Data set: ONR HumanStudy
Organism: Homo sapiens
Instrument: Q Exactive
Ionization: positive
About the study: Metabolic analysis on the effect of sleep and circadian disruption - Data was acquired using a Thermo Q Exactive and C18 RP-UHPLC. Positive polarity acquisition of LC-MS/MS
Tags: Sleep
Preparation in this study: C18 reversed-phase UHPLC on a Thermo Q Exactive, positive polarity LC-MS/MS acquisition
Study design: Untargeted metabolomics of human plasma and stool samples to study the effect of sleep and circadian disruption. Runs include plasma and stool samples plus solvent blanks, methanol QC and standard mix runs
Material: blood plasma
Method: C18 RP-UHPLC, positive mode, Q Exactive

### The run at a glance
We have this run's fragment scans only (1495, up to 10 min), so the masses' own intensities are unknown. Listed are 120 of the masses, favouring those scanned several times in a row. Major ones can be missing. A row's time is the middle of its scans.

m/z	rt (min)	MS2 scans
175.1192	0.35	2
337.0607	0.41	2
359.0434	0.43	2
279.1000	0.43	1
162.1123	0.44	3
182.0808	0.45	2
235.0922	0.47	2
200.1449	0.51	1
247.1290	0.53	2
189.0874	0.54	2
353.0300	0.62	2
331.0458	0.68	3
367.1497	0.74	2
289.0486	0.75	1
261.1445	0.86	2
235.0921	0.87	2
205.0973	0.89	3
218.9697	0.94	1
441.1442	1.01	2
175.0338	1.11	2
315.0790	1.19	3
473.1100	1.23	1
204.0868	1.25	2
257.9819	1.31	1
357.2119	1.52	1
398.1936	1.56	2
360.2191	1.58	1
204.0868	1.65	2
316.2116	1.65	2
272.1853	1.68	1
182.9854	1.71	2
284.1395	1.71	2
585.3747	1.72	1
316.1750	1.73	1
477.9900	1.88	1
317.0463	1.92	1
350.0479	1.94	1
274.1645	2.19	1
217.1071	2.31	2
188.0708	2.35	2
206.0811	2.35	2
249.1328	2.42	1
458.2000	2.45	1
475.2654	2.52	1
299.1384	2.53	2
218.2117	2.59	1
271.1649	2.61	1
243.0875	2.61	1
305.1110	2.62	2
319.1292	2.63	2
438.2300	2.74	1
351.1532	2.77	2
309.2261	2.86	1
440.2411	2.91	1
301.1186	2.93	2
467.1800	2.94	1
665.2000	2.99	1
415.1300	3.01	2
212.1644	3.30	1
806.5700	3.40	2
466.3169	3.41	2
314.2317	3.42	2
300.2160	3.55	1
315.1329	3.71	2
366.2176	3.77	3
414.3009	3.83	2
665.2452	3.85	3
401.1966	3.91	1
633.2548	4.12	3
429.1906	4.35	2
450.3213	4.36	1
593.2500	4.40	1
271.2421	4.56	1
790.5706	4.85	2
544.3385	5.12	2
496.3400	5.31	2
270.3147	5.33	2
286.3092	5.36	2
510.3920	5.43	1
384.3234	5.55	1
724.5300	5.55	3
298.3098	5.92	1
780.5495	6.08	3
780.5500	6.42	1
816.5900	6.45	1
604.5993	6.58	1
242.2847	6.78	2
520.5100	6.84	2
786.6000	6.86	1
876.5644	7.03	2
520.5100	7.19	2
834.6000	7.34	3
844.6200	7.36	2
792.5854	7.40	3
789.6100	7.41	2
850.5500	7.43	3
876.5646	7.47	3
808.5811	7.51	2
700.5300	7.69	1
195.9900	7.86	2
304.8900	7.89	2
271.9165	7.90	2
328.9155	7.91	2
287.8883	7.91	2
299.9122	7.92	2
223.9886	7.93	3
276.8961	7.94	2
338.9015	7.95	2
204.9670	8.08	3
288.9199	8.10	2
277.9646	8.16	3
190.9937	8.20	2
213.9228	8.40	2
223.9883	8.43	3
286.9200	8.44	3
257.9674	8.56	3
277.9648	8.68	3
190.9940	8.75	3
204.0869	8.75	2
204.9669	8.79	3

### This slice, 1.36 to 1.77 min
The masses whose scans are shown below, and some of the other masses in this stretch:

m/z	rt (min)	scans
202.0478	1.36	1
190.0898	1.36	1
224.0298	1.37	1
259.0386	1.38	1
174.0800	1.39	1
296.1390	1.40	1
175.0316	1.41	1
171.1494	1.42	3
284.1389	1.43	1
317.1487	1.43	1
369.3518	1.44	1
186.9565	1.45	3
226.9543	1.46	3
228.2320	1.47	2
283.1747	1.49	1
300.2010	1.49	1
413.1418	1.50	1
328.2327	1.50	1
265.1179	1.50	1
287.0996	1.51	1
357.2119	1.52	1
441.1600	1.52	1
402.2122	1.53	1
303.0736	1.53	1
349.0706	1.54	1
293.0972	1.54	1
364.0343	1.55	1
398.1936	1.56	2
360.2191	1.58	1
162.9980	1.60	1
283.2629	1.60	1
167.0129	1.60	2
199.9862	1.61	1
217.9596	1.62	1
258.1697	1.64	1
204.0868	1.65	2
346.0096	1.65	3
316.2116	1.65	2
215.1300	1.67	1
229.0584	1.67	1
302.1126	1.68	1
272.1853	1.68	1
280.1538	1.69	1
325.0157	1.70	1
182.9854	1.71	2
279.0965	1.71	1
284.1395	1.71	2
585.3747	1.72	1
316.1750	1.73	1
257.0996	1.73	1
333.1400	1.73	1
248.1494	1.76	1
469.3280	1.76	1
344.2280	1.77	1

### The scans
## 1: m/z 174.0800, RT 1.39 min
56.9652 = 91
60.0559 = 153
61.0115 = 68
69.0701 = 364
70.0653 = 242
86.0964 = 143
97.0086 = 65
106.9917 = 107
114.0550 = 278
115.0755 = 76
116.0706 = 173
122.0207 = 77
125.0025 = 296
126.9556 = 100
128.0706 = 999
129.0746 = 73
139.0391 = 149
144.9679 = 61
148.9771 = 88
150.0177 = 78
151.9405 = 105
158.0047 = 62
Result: Small ions: 86.0964 C5H12N+, 70.0653 C4H8N+, 69.0701 C5H9+. Commonly read as 70.0653 (proline immonium), though other structures fit. No formula scored well. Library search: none.

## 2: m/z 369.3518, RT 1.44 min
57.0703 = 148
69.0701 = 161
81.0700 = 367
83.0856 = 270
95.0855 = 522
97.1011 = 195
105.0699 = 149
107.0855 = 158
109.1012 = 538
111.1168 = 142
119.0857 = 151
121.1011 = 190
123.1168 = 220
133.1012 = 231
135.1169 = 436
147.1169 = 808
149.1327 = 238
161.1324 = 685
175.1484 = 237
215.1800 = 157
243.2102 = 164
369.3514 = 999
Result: The ion is C27H45+. (p = 1.00). Likely class: Steroids and steroid derivatives.
Assigned peaks: 57.0703 C4H9+ | 69.0701 C5H9+ | 81.0700 C6H9+ | 83.0856 C6H11+ | 95.0855 C7H11+ | 97.1011 C7H13+ | 105.0699 C8H9+ | 107.0855 C8H11+ | 109.1012 C8H13+ | 111.1168 C8H15+ | 119.0857 C9H11+ | 121.1011 C9H13+ | 123.1168 C9H15+ | 133.1012 C10H13+ | 135.1169 C10H15+ | 147.1169 C11H15+ | 149.1327 C11H17+ | 161.1324 C12H17+ | 175.1484 C13H19+ | 215.1800 C16H23+ | 243.2102 C18H27+ | 369.3514 C27H45+ (precursor)

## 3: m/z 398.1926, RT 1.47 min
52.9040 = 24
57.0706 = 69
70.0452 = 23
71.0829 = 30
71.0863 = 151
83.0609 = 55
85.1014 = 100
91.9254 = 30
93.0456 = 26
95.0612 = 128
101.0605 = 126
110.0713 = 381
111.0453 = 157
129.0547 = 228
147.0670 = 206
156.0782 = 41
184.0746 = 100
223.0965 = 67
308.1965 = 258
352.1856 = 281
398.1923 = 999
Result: Ion formula probably C16H33NO8P+. This scan alone may not settle the call. (p = 0.67).
Assigned peaks: 57.0706 C4H9+ | 71.0863 C5H11+ | 85.1014 C6H13+ | 101.0605 C5H9O2+ | 129.0547 C6H9O3+ | 147.0670 C9H9NO+• | 156.0782 C4H15NO3P+ | 184.0746 C12H10NO+ | 398.1923 C16H33NO8P+ (precursor)

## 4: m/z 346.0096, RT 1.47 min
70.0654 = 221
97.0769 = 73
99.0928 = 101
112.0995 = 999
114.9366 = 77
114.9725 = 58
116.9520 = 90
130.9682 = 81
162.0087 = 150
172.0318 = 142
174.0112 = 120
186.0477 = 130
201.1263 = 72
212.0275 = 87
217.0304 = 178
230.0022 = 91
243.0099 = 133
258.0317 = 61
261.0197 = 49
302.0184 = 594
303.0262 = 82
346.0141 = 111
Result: Small ions: 97.0769 C5H9N2+, 70.0654 C4H8N+. Commonly read as 70.0654 (proline immonium), though other structures fit. No formula scored well. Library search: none.

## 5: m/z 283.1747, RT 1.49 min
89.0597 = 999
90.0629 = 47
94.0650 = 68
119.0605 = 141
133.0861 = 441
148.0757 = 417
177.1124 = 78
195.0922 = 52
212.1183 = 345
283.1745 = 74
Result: [M+H]+ of C12H26O7, probably Hexaethylene glycol, OCCOCCOCCOCCOCCOCCO. This scan alone may not settle the call. (p = 0.78).
Ranked candidates for C12H26O7 [M+H]+: 78% Hexaethylene glycol, OCCOCCOCCOCCOCCOCCO | 22% not listed
Assigned peaks: 89.0597 C4H9O2+ | 133.0861 C6H13O3+ | 177.1124 C8H17O4+ | 283.1745 C12H27O7+ (precursor)

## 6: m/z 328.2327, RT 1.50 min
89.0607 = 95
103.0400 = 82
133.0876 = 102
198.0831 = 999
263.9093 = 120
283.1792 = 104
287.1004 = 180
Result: Ion formula probably C14H34NO7+. This spectrum alone may not be enough to confirm it. Much of the strong signal is not assigned to this ion.

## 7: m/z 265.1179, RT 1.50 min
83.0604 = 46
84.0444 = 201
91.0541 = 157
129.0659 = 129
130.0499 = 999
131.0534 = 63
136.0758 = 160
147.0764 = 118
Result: [M+H]+ of Phenylacetylglutamine (C13H16N2O4); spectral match. C(N)(=O)CCC(NC(=O)Cc1ccccc1)C(=O)O. Belongs to Organic acids and derivatives > Carboxylic acids and derivatives.
Assigned peaks: 83.0604 C4H7N2+ | 84.0444 C4H6NO+ | 91.0541 C7H7+ benzyl/tropylium | 129.0659 C5H9N2O2+ | 130.0499 C5H8NO3+ | 136.0758 C8H10NO+ | 147.0764 C5H11N2O3+

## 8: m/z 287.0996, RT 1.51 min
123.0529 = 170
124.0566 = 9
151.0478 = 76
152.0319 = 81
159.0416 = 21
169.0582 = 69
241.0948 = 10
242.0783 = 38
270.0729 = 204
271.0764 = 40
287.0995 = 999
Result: Comes out with scan 7, and together they fit one molecule, C13H16N2O4, as [M+H]+ there and [M+Na]+ here. C13H16N2O4, seen as [M+Na]+. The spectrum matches Phenylacetylglutamine, C(CCC(N)=O)(NC(=O)Cc1ccccc1)C(=O)O (MSI level 2). Class: Organic acids and derivatives > Carboxylic acids and derivatives.
Assigned peaks: 123.0529 C4H8N2NaO+ | 151.0478 C5H8N2NaO2+ | 152.0319 C5H7NNaO3+ | 169.0582 C5H10N2NaO3+ | 270.0729 C13H13NNaO4+ (loss of NH3) | 287.0995 C13H16N2NaO4+ (precursor)

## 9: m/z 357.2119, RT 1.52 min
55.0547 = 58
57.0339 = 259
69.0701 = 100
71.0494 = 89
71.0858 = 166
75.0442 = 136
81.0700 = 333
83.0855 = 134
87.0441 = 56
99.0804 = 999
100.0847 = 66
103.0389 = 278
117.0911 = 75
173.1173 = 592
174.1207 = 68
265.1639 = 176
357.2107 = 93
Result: Tentatively CCC(COCC(O)CO)(COCC(O)CO)COCC(O)CO (C15H32O9, [M+H]+). (p = 0.54). Likely class: Glycerolipids.
Ranked candidates for C15H32O9 [M+H]+: 54% CCC(COCC(O)CO)(COCC(O)CO)COCC(O)CO | 4% 3-[5,6-bis(2,3-dihydroxypropoxy)hexoxy]propane-1,2-diol, OCC(O)COCCCCC(COCC(O)CO)OCC(O)CO | 4% CCC(COC(CO)CO)(COC(CO)CO)COC(CO)CO (in silico) | 38% not listed
Assigned peaks: 55.0547 C4H7+ | 57.0339 C3H5O+ | 69.0701 C5H9+ | 71.0494 C4H7O+ | 71.0858 C5H11+ | 75.0442 C3H7O2+ | 81.0700 C6H9+ | 83.0855 C6H11+ | 87.0441 C4H7O2+ | 99.0804 C6H11O+ | 103.0389 C4H7O3+ | 117.0911 C6H13O2+ | 173.1173 C9H17O3+ | 265.1639 C12H25O6+ (loss of C3H8O3) | 357.2107 C15H33O9+ (precursor)

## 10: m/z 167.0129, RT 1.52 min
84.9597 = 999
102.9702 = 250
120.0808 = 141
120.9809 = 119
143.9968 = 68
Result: Reads as calcium adduct ion (CaC5H7N2O2+). (p = 0.86)

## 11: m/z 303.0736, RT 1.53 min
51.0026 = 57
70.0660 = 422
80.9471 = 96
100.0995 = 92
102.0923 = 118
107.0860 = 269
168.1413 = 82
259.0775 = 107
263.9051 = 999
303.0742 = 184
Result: Comes out with scan 7, and the two masses fit one molecule, C13H16N2O4, as [M+H]+ there and [M+K]+ here. The ion is then C13H16KN2O4+.

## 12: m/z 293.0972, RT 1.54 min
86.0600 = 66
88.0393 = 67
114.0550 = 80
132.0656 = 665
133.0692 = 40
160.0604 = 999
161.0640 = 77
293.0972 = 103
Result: Putatively EDTA (C10H16N2O8, [M+H]+): O=C(O)CN(CCN(CC(=O)O)CC(=O)O)CC(=O)O. Belongs to Organic acids and derivatives > Carboxylic acids and derivatives.
Assigned peaks: 86.0600 C4H8NO+ | 88.0393 C3H6NO2+ | 114.0550 C5H8NO2+ | 132.0656 C5H10NO3+ | 160.0604 C6H10NO4+ | 293.0972 C10H17N2O8+ (precursor)

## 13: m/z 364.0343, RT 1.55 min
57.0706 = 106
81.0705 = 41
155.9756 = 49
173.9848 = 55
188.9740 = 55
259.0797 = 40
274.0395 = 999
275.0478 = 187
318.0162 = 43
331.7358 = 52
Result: Small ions: 57.0706 C4H9+. Ranked ion formulas (unconfirmed): C12H16NO8P2+ 0.22. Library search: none.

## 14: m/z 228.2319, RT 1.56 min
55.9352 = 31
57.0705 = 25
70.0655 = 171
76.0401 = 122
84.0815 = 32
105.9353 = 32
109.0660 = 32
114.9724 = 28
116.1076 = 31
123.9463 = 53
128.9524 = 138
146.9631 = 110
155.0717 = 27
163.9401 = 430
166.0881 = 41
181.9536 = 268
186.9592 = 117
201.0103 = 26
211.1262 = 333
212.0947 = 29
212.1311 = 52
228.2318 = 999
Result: Likely inorganic or metal-containing ion. This scan alone may not settle the call. (p = 0.78)

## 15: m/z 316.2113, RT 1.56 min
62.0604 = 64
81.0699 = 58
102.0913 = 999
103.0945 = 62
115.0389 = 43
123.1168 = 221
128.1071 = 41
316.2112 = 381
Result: Likely formula C16H29NO5 ([M+H]+, ion C16H30NO5+). (p = 0.92). Likely class: Fatty Acyls.
Ranked candidates for C16H29NO5 [M+H]+: 11% COC(=O)CCC(=O)OCCN1C(C)(C)CC(O)CC1(C)C | 3% CC1(C)CC(OC(=O)CCCC(=O)O)CC(C)(C)N1CCO (in silico) | 3% COC(=O)CCC(=O)OC1CC(C)(C)N(CCO)C(C)(C)C1 (in silico) | 83% not listed
Assigned peaks: 62.0604 C2H8NO+ | 81.0699 C6H9+ | 102.0913 C5H12NO+ | 115.0389 C5H7O3+ | 123.1168 C9H15+ | 128.1071 C7H14NO+ | 316.2112 C16H30NO5+ (precursor)

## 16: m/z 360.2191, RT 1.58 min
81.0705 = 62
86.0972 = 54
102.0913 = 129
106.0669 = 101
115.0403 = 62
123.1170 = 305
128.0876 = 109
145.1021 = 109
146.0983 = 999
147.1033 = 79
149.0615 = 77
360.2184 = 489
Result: Small ions: 123.1170 C9H15+, 86.0972 C5H12N+, 81.0705 C6H9+. No formula scored well. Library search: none.

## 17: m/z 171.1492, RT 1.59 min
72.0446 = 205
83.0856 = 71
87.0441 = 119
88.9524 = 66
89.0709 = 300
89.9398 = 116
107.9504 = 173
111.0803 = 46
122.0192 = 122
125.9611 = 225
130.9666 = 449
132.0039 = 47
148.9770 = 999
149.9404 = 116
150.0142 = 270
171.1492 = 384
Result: Ion formula probably C9H19N2O+. This scan alone may not settle the call. Much of the strong signal is not assigned to this ion.

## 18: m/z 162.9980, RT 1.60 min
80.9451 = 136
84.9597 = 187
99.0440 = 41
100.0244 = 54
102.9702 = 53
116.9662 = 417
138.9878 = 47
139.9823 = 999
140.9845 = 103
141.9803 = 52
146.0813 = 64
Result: Likely inorganic or metal-containing ion. This scan alone may not settle the call. (p = 0.78)

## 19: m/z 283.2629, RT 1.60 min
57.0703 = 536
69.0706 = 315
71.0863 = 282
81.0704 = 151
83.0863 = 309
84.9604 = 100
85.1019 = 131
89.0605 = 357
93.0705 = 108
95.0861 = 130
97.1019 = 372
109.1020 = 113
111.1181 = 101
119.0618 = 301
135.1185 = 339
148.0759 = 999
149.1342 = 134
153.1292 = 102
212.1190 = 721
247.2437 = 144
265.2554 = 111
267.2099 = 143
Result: Ion formula probably C18H35O2+.

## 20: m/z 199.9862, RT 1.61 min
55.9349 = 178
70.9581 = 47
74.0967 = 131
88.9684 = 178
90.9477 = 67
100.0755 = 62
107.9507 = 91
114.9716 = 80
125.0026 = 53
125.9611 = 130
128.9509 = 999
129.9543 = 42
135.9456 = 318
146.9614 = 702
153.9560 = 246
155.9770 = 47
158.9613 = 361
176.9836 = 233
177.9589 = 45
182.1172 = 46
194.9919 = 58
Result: Likely inorganic or metal-containing ion. (p = 0.80)

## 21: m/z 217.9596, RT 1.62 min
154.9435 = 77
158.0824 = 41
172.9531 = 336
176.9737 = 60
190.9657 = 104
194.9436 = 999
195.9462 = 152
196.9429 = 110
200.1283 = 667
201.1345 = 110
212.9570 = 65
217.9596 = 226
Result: Likely inorganic or metal-containing ion. (p = 0.80)

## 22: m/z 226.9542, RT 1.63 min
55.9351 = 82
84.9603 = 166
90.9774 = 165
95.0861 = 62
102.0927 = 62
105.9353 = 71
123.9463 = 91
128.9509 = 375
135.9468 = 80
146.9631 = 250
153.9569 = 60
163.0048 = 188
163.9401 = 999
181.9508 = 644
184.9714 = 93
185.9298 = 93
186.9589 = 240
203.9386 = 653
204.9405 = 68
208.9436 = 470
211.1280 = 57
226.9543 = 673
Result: Likely salt cluster ion. (p = 0.80)

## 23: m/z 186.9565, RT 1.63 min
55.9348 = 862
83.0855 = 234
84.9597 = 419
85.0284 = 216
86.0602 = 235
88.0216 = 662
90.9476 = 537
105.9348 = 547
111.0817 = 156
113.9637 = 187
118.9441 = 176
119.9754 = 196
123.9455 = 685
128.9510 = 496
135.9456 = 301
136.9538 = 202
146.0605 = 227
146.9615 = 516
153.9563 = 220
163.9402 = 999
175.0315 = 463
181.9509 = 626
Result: Likely inorganic or metal-containing ion. (p = 0.80)

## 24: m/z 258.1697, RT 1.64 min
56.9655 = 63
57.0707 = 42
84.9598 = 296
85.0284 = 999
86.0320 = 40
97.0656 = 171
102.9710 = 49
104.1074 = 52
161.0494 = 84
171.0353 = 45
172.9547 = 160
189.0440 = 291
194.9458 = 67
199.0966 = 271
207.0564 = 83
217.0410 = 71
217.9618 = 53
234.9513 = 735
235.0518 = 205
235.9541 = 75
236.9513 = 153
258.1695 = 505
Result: [M+H]+ of CAR 6:1, C13H23NO4 (rule-based lipid annotation).
Assigned peaks: 57.0707 C4H9+ | 85.0284 C4H5O2+ | 97.0656 C6H9O+ | 104.1074 C5H14NO+ | 199.0966 C10H15O4+ (loss of C3H9N) | 258.1695 C13H24NO4+ (precursor)

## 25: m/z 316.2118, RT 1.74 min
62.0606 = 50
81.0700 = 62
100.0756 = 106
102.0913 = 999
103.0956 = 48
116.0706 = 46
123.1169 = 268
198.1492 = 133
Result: Likely formula C16H29NO5 ([M+H]+, ion C16H30NO5+). (p = 0.89). Likely class: Fatty Acyls.
Ranked candidates for C16H29NO5 [M+H]+: 11% COC(=O)CCC(=O)OCCN1C(C)(C)CC(O)CC1(C)C | 3% CC1(C)CC(OC(=O)CCCC(=O)O)CC(C)(C)N1CCO (in silico) | 3% COC(=O)CCC(=O)OC1CC(C)(C)N(CCO)C(C)(C)C1 (in silico) | 83% not listed
Assigned peaks: 62.0606 C2H8NO+ | 81.0700 C6H9+ | 100.0756 C5H10NO+ | 102.0913 C5H12NO+ | 116.0706 C5H10NO2+ | 123.1169 C9H15+ | 198.1492 C11H20NO2+

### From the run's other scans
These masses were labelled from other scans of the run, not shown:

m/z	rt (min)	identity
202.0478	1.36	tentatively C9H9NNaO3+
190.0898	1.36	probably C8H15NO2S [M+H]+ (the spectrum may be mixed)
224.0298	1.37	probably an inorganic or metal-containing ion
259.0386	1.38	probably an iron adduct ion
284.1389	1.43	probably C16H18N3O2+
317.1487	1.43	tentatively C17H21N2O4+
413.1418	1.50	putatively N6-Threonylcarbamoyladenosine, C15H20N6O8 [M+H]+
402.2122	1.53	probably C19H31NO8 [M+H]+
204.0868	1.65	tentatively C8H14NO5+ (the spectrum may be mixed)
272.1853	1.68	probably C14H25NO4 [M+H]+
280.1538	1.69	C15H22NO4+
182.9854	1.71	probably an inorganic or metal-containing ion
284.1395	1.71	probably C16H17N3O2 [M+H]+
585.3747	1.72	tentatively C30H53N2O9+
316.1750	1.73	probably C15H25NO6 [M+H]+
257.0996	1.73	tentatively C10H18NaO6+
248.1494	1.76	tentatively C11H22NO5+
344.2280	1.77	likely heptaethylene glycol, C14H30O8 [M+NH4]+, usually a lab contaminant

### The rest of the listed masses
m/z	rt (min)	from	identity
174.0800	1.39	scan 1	unknown
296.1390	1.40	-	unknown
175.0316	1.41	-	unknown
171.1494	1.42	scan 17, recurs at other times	tentatively C9H19N2O+ (the spectrum may be mixed) (perhaps background, or a peak's tail)
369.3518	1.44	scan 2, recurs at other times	C27H45+ (perhaps background, or a peak's tail)
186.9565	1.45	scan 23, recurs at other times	probably an inorganic or metal-containing ion (perhaps background, or a peak's tail)
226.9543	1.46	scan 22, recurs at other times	probably a salt cluster ion (perhaps background, or a peak's tail)
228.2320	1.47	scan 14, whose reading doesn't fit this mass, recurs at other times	unknown (perhaps background, or a peak's tail)
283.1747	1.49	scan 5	likely Hexaethylene glycol, C12H26O7 [M+H]+, usually a lab contaminant
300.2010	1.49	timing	probably [M+NH4]+ of the molecule that gives 283.1747 (likely Hexaethylene glycol), usually a lab contaminant
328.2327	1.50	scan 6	tentatively C14H34NO7+ (the spectrum may be mixed)
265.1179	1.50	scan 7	putatively Phenylacetylglutamine, C13H16N2O4 [M+H]+
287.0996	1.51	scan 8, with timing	probably [M+Na]+ of the molecule that gives 265.1179 (putatively Phenylacetylglutamine)
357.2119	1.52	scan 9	tentatively CCC(COCC(O)CO)(COCC(O)CO)COCC(O)CO, C15H32O9 [M+H]+, usually a lab contaminant
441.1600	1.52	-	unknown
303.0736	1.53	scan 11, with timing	probably [M+K]+ of the molecule that gives 265.1179 (putatively Phenylacetylglutamine)
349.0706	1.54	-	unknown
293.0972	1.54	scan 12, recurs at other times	putatively EDTA, C10H16N2O8 [M+H]+, usually a lab contaminant (perhaps background, or a peak's tail)
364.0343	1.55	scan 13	unknown
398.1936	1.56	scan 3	tentatively C16H33NO8P+
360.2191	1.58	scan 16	unknown
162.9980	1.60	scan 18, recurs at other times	probably an inorganic or metal-containing ion (perhaps background, or a peak's tail)
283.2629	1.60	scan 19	tentatively C18H35O2+
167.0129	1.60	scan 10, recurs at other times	probably a calcium adduct ion (perhaps background, or a peak's tail)
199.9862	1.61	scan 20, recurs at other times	probably an inorganic or metal-containing ion (perhaps background, or a peak's tail)
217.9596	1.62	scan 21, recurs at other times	probably an inorganic or metal-containing ion (perhaps background, or a peak's tail)
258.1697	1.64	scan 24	CAR 6:1, C13H23NO4 [M+H]+
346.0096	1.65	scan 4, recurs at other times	unknown (perhaps background, or a peak's tail)
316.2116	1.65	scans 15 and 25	probably C16H29NO5 [M+H]+
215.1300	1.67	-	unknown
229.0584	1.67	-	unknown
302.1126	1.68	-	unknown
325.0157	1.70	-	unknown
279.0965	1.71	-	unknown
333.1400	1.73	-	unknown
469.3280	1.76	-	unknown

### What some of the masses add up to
- At 1.49 min, 2 masses probably come from one molecule, likely Hexaethylene glycol (C12H26O7), usually a lab contaminant: 283.1747 [M+H]+ and 300.2010 [M+NH4]+.
- At 1.50 min, 3 masses probably come from one molecule, putatively Phenylacetylglutamine (C13H16N2O4): 265.1179 [M+H]+, 287.0996 [M+Na]+ and 303.0736 [M+K]+.